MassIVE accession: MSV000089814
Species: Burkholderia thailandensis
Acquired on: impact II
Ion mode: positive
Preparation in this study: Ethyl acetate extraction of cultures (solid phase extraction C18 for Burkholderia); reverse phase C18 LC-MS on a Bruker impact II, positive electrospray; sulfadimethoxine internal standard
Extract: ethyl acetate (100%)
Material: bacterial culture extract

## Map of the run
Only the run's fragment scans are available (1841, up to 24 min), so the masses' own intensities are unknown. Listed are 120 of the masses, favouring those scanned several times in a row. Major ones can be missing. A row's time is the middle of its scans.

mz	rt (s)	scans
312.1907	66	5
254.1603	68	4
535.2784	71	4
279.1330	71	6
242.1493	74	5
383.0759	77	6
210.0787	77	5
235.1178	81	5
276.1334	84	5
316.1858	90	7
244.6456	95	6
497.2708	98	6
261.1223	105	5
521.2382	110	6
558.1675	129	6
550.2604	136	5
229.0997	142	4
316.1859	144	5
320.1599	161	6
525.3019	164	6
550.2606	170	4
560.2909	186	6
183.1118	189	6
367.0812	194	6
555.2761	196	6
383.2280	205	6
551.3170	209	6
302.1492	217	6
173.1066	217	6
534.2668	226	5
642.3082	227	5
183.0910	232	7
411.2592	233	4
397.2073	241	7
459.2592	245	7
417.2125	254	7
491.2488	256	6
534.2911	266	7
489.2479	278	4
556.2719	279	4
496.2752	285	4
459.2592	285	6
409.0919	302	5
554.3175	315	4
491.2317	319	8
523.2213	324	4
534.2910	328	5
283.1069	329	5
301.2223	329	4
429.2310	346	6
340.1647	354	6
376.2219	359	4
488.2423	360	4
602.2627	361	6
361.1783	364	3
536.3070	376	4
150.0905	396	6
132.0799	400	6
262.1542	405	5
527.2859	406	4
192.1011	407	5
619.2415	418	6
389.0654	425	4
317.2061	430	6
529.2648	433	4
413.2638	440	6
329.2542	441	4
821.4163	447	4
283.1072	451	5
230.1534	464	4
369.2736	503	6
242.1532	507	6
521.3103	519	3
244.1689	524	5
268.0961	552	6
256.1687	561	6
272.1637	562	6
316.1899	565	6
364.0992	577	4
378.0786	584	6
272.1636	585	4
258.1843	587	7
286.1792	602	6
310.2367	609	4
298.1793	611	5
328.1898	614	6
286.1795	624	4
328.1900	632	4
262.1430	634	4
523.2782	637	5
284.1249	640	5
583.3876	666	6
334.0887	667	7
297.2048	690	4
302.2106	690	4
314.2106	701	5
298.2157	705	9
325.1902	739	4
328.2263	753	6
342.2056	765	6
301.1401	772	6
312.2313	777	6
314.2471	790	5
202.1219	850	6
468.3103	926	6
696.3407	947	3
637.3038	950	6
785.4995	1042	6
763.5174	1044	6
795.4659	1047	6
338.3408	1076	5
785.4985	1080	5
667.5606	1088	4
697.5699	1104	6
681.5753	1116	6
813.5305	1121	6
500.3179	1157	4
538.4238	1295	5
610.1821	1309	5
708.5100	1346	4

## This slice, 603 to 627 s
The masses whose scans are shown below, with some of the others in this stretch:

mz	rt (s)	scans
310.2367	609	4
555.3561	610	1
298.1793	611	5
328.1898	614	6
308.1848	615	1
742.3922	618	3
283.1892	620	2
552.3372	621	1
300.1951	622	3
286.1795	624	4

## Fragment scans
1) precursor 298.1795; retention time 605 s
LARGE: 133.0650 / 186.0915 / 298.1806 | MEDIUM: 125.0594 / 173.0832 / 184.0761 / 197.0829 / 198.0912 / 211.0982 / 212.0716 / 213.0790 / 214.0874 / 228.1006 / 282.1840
Best formula C19H23NO2 as [M+H]+; not identified further.
Fragment ions:
  298.1806 = precursor
  228.1006 = C14H14NO2+ loss of C5H10
  211.0982 = C14H13NO+•
  198.0912 = C13H12NO+
  197.0829 = C13H11NO+•
  186.0915 = C12H12NO+
  184.0761 = C12H10NO+
  173.0832 = C11H11NO+•
  133.0650 = C9H9O+
  125.0594 = C7H9O2+

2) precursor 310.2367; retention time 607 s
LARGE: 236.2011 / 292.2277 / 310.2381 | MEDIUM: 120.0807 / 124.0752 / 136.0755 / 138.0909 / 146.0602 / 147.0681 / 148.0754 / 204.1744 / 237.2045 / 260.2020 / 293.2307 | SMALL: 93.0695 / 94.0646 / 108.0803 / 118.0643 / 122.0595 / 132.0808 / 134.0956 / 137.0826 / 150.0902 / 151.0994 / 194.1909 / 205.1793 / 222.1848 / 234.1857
Ion formula C18H32NO3+; adduct and structure open.
Fragment ions:
  310.2381 = precursor
  292.2277 = C18H30NO2+ loss of H2O
  236.2011 = C15H26NO+ loss of C3H6O2
  222.1848 = C14H24NO+ loss of C4H8O2
  204.1744 = C14H22N+
  150.0902 = C9H12NO+
  148.0754 = C9H10NO+
  146.0602 = C9H8NO+
  138.0909 = C8H12NO+
  136.0755 = C8H10NO+
  132.0808 = C9H10N+
  124.0752 = C7H10NO+
  120.0807 = C8H10N+
  94.0646 = C6H8N+

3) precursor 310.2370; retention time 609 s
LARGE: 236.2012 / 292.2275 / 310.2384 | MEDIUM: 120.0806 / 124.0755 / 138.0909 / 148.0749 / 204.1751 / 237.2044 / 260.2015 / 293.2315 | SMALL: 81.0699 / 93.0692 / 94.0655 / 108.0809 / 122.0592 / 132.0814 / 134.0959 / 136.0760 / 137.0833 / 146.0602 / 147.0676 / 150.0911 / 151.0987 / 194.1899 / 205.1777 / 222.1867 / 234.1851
Ion formula C18H32NO3+; adduct and structure open.
Fragment ions:
  310.2384 = precursor
  292.2275 = C18H30NO2+ loss of H2O
  260.2015 = C17H26NO+
  236.2012 = C15H26NO+ loss of C3H6O2
  234.1851 = C15H24NO+ loss of C3H8O2
  204.1751 = C14H22N+
  194.1899 = C13H24N+
  150.0911 = C9H12NO+
  148.0749 = C9H10NO+
  146.0602 = C9H8NO+
  138.0909 = C8H12NO+
  136.0760 = C8H10NO+
  124.0755 = C7H10NO+
  122.0592 = C7H8NO+
  120.0806 = C8H10N+
  108.0809 = C7H10N+
  94.0655 = C6H8N+
  93.0692 = C7H9+

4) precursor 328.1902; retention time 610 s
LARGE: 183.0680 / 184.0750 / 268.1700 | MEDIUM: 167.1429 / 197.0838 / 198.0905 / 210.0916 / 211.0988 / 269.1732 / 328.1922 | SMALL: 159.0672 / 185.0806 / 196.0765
Ion formula C20H26NO3+; adduct and structure open.
Fragment ions:
  328.1922 = precursor
  268.1700 = C18H22NO+ loss of C2H4O2
  210.0916 = C14H12NO+
  198.0905 = C13H12NO+
  197.0838 = C13H11NO+•
  184.0750 = C12H10NO+
  183.0680 = C12H9NO+•
  167.1429 = C11H19O+

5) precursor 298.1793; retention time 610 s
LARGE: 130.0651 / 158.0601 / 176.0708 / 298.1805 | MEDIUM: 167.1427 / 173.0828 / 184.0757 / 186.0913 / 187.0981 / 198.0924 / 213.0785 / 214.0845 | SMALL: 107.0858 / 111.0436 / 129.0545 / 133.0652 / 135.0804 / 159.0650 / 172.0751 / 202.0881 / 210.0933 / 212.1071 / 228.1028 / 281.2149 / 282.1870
Ion formula C19H24NO2+; adduct and structure open.
Fragment ions:
  298.1805 = precursor
  213.0785 = C13H11NO2+•
  212.1071 = C14H14NO+ loss of C5H10O
  187.0981 = C12H13NO+•
  186.0913 = C12H12NO+
  184.0757 = C12H10NO+
  176.0708 = C10H10NO2+
  173.0828 = C11H11NO+•
  172.0751 = C11H10NO+
  167.1427 = C11H19O+
  158.0601 = C10H8NO+
  135.0804 = C9H11O+
  133.0652 = C9H9O+
  130.0651 = C9H8N+
  111.0436 = C6H7O2+
  107.0858 = C8H11+

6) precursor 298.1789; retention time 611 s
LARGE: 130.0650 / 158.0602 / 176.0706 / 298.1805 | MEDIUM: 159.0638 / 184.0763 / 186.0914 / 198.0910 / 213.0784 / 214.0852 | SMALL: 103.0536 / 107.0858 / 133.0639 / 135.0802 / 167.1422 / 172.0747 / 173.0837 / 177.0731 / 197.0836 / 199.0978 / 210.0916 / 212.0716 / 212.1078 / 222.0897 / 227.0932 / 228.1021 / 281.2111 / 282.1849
Ion formula C19H24NO2+; adduct and structure open.
Fragment ions:
  298.1805 = precursor
  228.1021 = C14H14NO2+ loss of C5H10
  214.0852 = C13H12NO2+ loss of C6H12
  213.0784 = C13H11NO2+•
  210.0916 = C14H12NO+ loss of C5H12O
  198.0910 = C13H12NO+
  186.0914 = C12H12NO+
  184.0763 = C12H10NO+
  176.0706 = C10H10NO2+
  172.0747 = C11H10NO+
  167.1422 = C11H19O+
  158.0602 = C10H8NO+
  135.0802 = C9H11O+
  133.0639 = C9H9O+
  130.0650 = C9H8N+
  107.0858 = C8H11+
  103.0536 = C8H7+

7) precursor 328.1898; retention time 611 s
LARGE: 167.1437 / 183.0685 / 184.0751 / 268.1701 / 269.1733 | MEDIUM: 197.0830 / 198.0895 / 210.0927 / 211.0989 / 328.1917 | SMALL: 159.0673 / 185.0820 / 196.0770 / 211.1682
Ion formula C20H26NO3+; adduct and structure open.
Fragment ions:
  328.1917 = precursor
  268.1701 = C18H22NO+ loss of C2H4O2
  197.0830 = C13H11NO+•
  184.0751 = C12H10NO+
  183.0685 = C12H9NO+•
  167.1437 = C11H19O+

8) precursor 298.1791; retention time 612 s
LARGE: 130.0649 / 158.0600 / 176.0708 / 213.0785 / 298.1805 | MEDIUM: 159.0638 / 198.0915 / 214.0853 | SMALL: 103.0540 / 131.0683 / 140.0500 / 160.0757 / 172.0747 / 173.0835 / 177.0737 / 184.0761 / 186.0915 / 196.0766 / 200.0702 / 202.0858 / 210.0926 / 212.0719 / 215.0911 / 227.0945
Ion formula C19H24NO2+; adduct and structure open.
Fragment ions:
  298.1805 = precursor
  214.0853 = C13H12NO2+ loss of C6H12
  213.0785 = C13H11NO2+•
  202.0858 = C12H12NO2+ loss of C7H12
  200.0702 = C12H10NO2+ loss of C7H14
  198.0915 = C13H12NO+
  186.0915 = C12H12NO+
  184.0761 = C12H10NO+
  176.0708 = C10H10NO2+
  160.0757 = C10H10NO+
  158.0600 = C10H8NO+
  130.0649 = C9H8N+
  103.0540 = C8H7+

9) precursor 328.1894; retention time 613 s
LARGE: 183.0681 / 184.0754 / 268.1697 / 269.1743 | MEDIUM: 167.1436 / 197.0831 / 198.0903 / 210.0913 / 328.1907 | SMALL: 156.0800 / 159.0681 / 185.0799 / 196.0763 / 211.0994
Ion formula C20H26NO3+; adduct and structure open. Class: Quinolines and derivatives.
Fragment ions:
  328.1907 = precursor
  268.1697 = C18H22NO+ loss of C2H4O2
  210.0913 = C14H12NO+
  198.0903 = C13H12NO+
  197.0831 = C13H11NO+•
  196.0763 = C13H10NO+
  184.0754 = C12H10NO+
  183.0681 = C12H9NO+•
  167.1436 = C11H19O+

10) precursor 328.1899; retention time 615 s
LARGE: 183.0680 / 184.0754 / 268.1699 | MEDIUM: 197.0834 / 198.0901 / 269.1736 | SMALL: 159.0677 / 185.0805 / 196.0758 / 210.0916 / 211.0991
Ion formula C20H26NO3+; adduct and structure open. Class: Quinolines and derivatives.
Fragment ions:
  268.1699 = C18H22NO+ loss of C2H4O2
  198.0901 = C13H12NO+
  197.0834 = C13H11NO+•
  196.0758 = C13H10NO+
  184.0754 = C12H10NO+
  183.0680 = C12H9NO+•

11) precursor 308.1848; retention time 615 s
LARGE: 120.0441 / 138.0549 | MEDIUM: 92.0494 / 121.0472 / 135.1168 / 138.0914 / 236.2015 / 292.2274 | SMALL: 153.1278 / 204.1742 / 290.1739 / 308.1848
Ion C17H26NO4+, likely [M+H]+ of C17H25NO4; structure open.
Fragment ions:
  308.1848 = precursor
  153.1278 = C10H17O+
  138.0914 = C8H12NO+
  138.0549 = C7H8NO2+
  135.1168 = C10H15+
  120.0441 = C7H6NO+
  92.0494 = C6H6N+
Candidates for C17H25NO4 [M+H]+, with the chance of each:
  15% O=C(CCCCCCCCCO)Nc1ccccc1C(=O)O (in silico)
  85% not listed

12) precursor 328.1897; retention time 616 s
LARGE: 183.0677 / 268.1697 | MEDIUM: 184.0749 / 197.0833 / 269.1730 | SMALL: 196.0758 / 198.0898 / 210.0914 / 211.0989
Ion formula C20H26NO3+; adduct and structure open. Class: Quinolines and derivatives.
Fragment ions:
  268.1697 = C18H22NO+ loss of C2H4O2
  197.0833 = C13H11NO+•
  184.0749 = C12H10NO+
  183.0677 = C12H9NO+•

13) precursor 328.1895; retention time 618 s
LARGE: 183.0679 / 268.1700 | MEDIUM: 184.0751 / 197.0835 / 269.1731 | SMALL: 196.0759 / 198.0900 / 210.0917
Ion formula C20H26NO3+; adduct and structure open.
Fragment ions:
  268.1700 = C18H22NO+ loss of C2H4O2
  198.0900 = C13H12NO+
  197.0835 = C13H11NO+•
  184.0751 = C12H10NO+
  183.0679 = C12H9NO+•

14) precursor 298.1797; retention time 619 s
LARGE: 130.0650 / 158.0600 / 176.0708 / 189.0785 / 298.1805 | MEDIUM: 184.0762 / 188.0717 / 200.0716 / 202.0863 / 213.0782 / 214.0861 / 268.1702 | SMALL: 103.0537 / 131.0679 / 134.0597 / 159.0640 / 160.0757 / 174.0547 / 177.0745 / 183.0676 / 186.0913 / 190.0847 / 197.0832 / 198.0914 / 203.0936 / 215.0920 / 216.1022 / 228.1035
Ion formula C19H24NO2+; adduct and structure open.
Fragment ions:
  298.1805 = precursor
  216.1022 = C13H14NO2+ loss of C6H10
  214.0861 = C13H12NO2+ loss of C6H12
  213.0782 = C13H11NO2+•
  202.0863 = C12H12NO2+ loss of C7H12
  198.0914 = C13H12NO+
  189.0785 = C11H11NO2+•
  186.0913 = C12H12NO+
  184.0762 = C12H10NO+
  176.0708 = C10H10NO2+
  174.0547 = C10H8NO2+
  160.0757 = C10H10NO+
  158.0600 = C10H8NO+
  134.0597 = C8H8NO+
  130.0650 = C9H8N+
  103.0537 = C8H7+

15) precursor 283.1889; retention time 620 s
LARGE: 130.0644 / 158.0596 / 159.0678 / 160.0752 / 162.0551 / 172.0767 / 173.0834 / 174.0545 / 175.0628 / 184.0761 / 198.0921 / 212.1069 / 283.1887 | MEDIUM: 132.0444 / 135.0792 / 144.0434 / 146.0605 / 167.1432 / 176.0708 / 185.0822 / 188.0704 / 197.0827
Low-mass fragments fit 167.1432 C11H19O+, 130.0644 C9H8N+. Possible markers: 130.0644 (indole methylene). No confident formula. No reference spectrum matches.

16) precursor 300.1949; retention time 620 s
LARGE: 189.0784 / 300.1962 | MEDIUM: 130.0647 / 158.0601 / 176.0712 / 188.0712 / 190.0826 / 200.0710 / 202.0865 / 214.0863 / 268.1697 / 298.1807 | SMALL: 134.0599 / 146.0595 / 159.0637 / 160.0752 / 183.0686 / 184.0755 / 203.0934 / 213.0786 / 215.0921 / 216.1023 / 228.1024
Ion C19H26NO2+, likely [M+H]+ of C19H25NO2; structure open.
Fragment ions:
  300.1962 = precursor
  268.1697 = C18H22NO+ loss of CH4O
  216.1023 = C13H14NO2+ loss of C6H12
  214.0863 = C13H12NO2+ loss of C6H14
  202.0865 = C12H12NO2+ loss of C7H14
  200.0710 = C12H10NO2+
  189.0784 = C11H11NO2+•
  188.0712 = C11H10NO2+
  184.0755 = C12H10NO+
  176.0712 = C10H10NO2+
  160.0752 = C10H10NO+
  158.0601 = C10H8NO+
  146.0595 = C9H8NO+
  134.0599 = C8H8NO+
  130.0647 = C9H8N+

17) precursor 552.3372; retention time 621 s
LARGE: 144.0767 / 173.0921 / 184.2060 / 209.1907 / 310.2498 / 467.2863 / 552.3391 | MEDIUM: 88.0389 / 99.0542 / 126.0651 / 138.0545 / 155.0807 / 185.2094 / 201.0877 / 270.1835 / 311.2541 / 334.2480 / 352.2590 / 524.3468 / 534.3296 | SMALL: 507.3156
Best ion formula, uncertain: C27H46N5O7+.
Fragment ions:
  552.3391 = precursor
  534.3296 = C27H44N5O6+ loss of H2O
  507.3156 = C26H43N4O6+ loss of CH3NO
  467.2863 = C23H39N4O6+ loss of C4H7NO
  352.2590 = C19H34N3O3+
  334.2480 = C19H32N3O2+
  184.2060 = C12H26N+
  173.0921 = C7H13N2O3+
  155.0807 = C7H11N2O2+
  144.0767 = C5H10N3O2+
  138.0545 = C7H8NO2+
  126.0651 = C5H8N3O+
  88.0389 = C3H6NO2+

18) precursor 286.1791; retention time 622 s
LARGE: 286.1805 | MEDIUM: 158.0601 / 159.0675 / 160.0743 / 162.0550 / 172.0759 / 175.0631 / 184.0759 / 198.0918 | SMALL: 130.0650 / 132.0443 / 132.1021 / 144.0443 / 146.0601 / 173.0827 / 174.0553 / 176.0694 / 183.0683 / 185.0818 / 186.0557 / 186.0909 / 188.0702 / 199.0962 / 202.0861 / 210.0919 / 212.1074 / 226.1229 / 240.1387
Level 2: C18H23NO2 | [M+H]+ | CCCCCC=CCc1c(C)c(O)c2ccccc2[n+]1[O-] A positional isomer or stereoisomer could give the same spectrum.
Fragment ions:
  286.1805 = precursor
  240.1387 = C16H18NO+ loss of C2H6O
  226.1229 = C15H16NO+ loss of C3H8O
  212.1074 = C14H14NO+ loss of C4H10O
  202.0861 = C12H12NO2+ loss of C6H12
  198.0918 = C13H12NO+ loss of C5H12O
  188.0702 = C11H10NO2+ (piece *Cc1c(C)c(O)c2ccccc2[n+]1[O-])
  186.0909 = C12H12NO+
  184.0759 = C12H10NO+
  183.0683 = C12H9NO+•
  175.0631 = C10H9NO2+•
  174.0553 = C10H8NO2+ (piece *c1c(C)c(O)c2ccccc2[n+]1[O-])
  173.0827 = C11H11NO+•
  172.0759 = C11H10NO+
  162.0550 = C9H8NO2+
  159.0675 = C10H9NO+•
  158.0601 = C10H8NO+
  146.0601 = C9H8NO+
  144.0443 = C9H6NO+
  132.0443 = C8H6NO+
  130.0650 = C9H8N+

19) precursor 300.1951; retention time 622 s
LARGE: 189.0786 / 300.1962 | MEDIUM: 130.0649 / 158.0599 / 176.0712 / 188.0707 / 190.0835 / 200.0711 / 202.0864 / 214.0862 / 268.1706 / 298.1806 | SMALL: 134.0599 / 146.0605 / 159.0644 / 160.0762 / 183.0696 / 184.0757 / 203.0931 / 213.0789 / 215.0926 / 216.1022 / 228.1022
Ion C19H26NO2+, likely [M+H]+ of C19H25NO2; structure open. Class: Quinolines and derivatives.
Fragment ions:
  300.1962 = precursor
  216.1022 = C13H14NO2+ loss of C6H12
  214.0862 = C13H12NO2+ loss of C6H14
  202.0864 = C12H12NO2+ loss of C7H14
  200.0711 = C12H10NO2+
  189.0786 = C11H11NO2+•
  188.0707 = C11H10NO2+
  184.0757 = C12H10NO+
  176.0712 = C10H10NO2+
  160.0762 = C10H10NO+
  158.0599 = C10H8NO+
  146.0605 = C9H8NO+
  134.0599 = C8H8NO+
  130.0649 = C9H8N+

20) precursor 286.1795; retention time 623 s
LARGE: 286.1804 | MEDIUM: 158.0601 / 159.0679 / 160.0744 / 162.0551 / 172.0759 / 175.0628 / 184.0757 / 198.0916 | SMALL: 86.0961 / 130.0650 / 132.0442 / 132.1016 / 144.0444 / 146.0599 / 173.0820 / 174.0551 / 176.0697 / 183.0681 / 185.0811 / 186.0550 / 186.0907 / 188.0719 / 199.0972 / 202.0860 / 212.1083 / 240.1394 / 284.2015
Level 2: C18H23NO2 | [M+H]+ | CCCCCC=CCc1c(C)c(O)c2ccccc2[n+]1[O-].
Fragment ions:
  286.1804 = precursor
  202.0860 = C12H12NO2+ loss of C6H12
  198.0916 = C13H12NO+ loss of C5H12O
  186.0907 = C12H12NO+
  186.0550 = C11H8NO2+
  184.0757 = C12H10NO+
  183.0681 = C12H9NO+•
  176.0697 = C10H10NO2+ (piece *c1c(C)c(O)c2ccccc2[n+]1[O-])
  175.0628 = C10H9NO2+•
  174.0551 = C10H8NO2+ (piece *c1c(C)c(O)c2ccccc2[n+]1[O-])
  172.0759 = C11H10NO+
  162.0551 = C9H8NO2+
  159.0679 = C10H9NO+•
  158.0601 = C10H8NO+
  146.0599 = C9H8NO+
  144.0444 = C9H6NO+
  132.0442 = C8H6NO+
  130.0650 = C9H8N+

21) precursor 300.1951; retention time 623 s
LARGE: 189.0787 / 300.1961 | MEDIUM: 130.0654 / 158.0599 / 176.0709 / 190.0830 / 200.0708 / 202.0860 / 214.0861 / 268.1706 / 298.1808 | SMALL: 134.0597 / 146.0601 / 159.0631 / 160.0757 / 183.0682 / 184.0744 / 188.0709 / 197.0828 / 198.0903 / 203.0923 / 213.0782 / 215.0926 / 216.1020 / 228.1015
Ion C19H26NO2+, likely [M+H]+ of C19H25NO2; structure open. Class: Quinolines and derivatives.
Fragment ions:
  300.1961 = precursor
  216.1020 = C13H14NO2+ loss of C6H12
  214.0861 = C13H12NO2+ loss of C6H14
  202.0860 = C12H12NO2+ loss of C7H14
  200.0708 = C12H10NO2+
  189.0787 = C11H11NO2+•
  188.0709 = C11H10NO2+
  176.0709 = C10H10NO2+
  160.0757 = C10H10NO+
  158.0599 = C10H8NO+
  146.0601 = C9H8NO+
  134.0597 = C8H8NO+
  130.0654 = C9H8N+

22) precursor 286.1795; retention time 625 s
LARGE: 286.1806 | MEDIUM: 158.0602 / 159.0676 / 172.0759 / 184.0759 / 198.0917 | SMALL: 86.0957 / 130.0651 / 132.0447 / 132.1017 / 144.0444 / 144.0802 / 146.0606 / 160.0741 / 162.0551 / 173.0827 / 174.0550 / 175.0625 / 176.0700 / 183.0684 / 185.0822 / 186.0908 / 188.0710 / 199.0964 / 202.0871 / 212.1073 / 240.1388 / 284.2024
Level 2: C18H23NO2 | [M+H]+ | CCCCCC=CCc1c(C)c(O)c2ccccc2[n+]1[O-].
Fragment ions:
  286.1806 = precursor
  240.1388 = C16H18NO+ loss of C2H6O
  212.1073 = C14H14NO+ loss of C4H10O
  198.0917 = C13H12NO+ loss of C5H12O
  188.0710 = C11H10NO2+ (piece *Cc1c(C)c(O)c2ccccc2[n+]1[O-])
  186.0908 = C12H12NO+
  184.0759 = C12H10NO+
  183.0684 = C12H9NO+•
  176.0700 = C10H10NO2+ (piece *c1c(C)c(O)c2ccccc2[n+]1[O-])
  175.0625 = C10H9NO2+•
  174.0550 = C10H8NO2+ (piece *c1c(C)c(O)c2ccccc2[n+]1[O-])
  173.0827 = C11H11NO+•
  172.0759 = C11H10NO+
  162.0551 = C9H8NO2+
  159.0676 = C10H9NO+•
  158.0602 = C10H8NO+
  146.0606 = C9H8NO+
  144.0802 = C10H10N+
  144.0444 = C9H6NO+
  132.0447 = C8H6NO+
  130.0651 = C9H8N+

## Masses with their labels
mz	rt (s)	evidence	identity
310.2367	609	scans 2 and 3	C18H32NO3+
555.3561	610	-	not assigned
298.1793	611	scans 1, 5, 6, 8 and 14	probably C19H23NO2 [M+H]+
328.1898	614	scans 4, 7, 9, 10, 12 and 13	C20H26NO3+
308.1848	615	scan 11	probably C17H25NO4 [M+H]+
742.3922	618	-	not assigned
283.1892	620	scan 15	not assigned
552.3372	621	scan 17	tentatively C27H46N5O7+
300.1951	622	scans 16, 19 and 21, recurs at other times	probably C19H25NO2 [M+H]+ (perhaps background, or a peak's tail)
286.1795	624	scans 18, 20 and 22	putatively CCCCCC=CCc1c(C)c(O)c2ccccc2[n+]1[O-], C18H23NO2 [M+H]+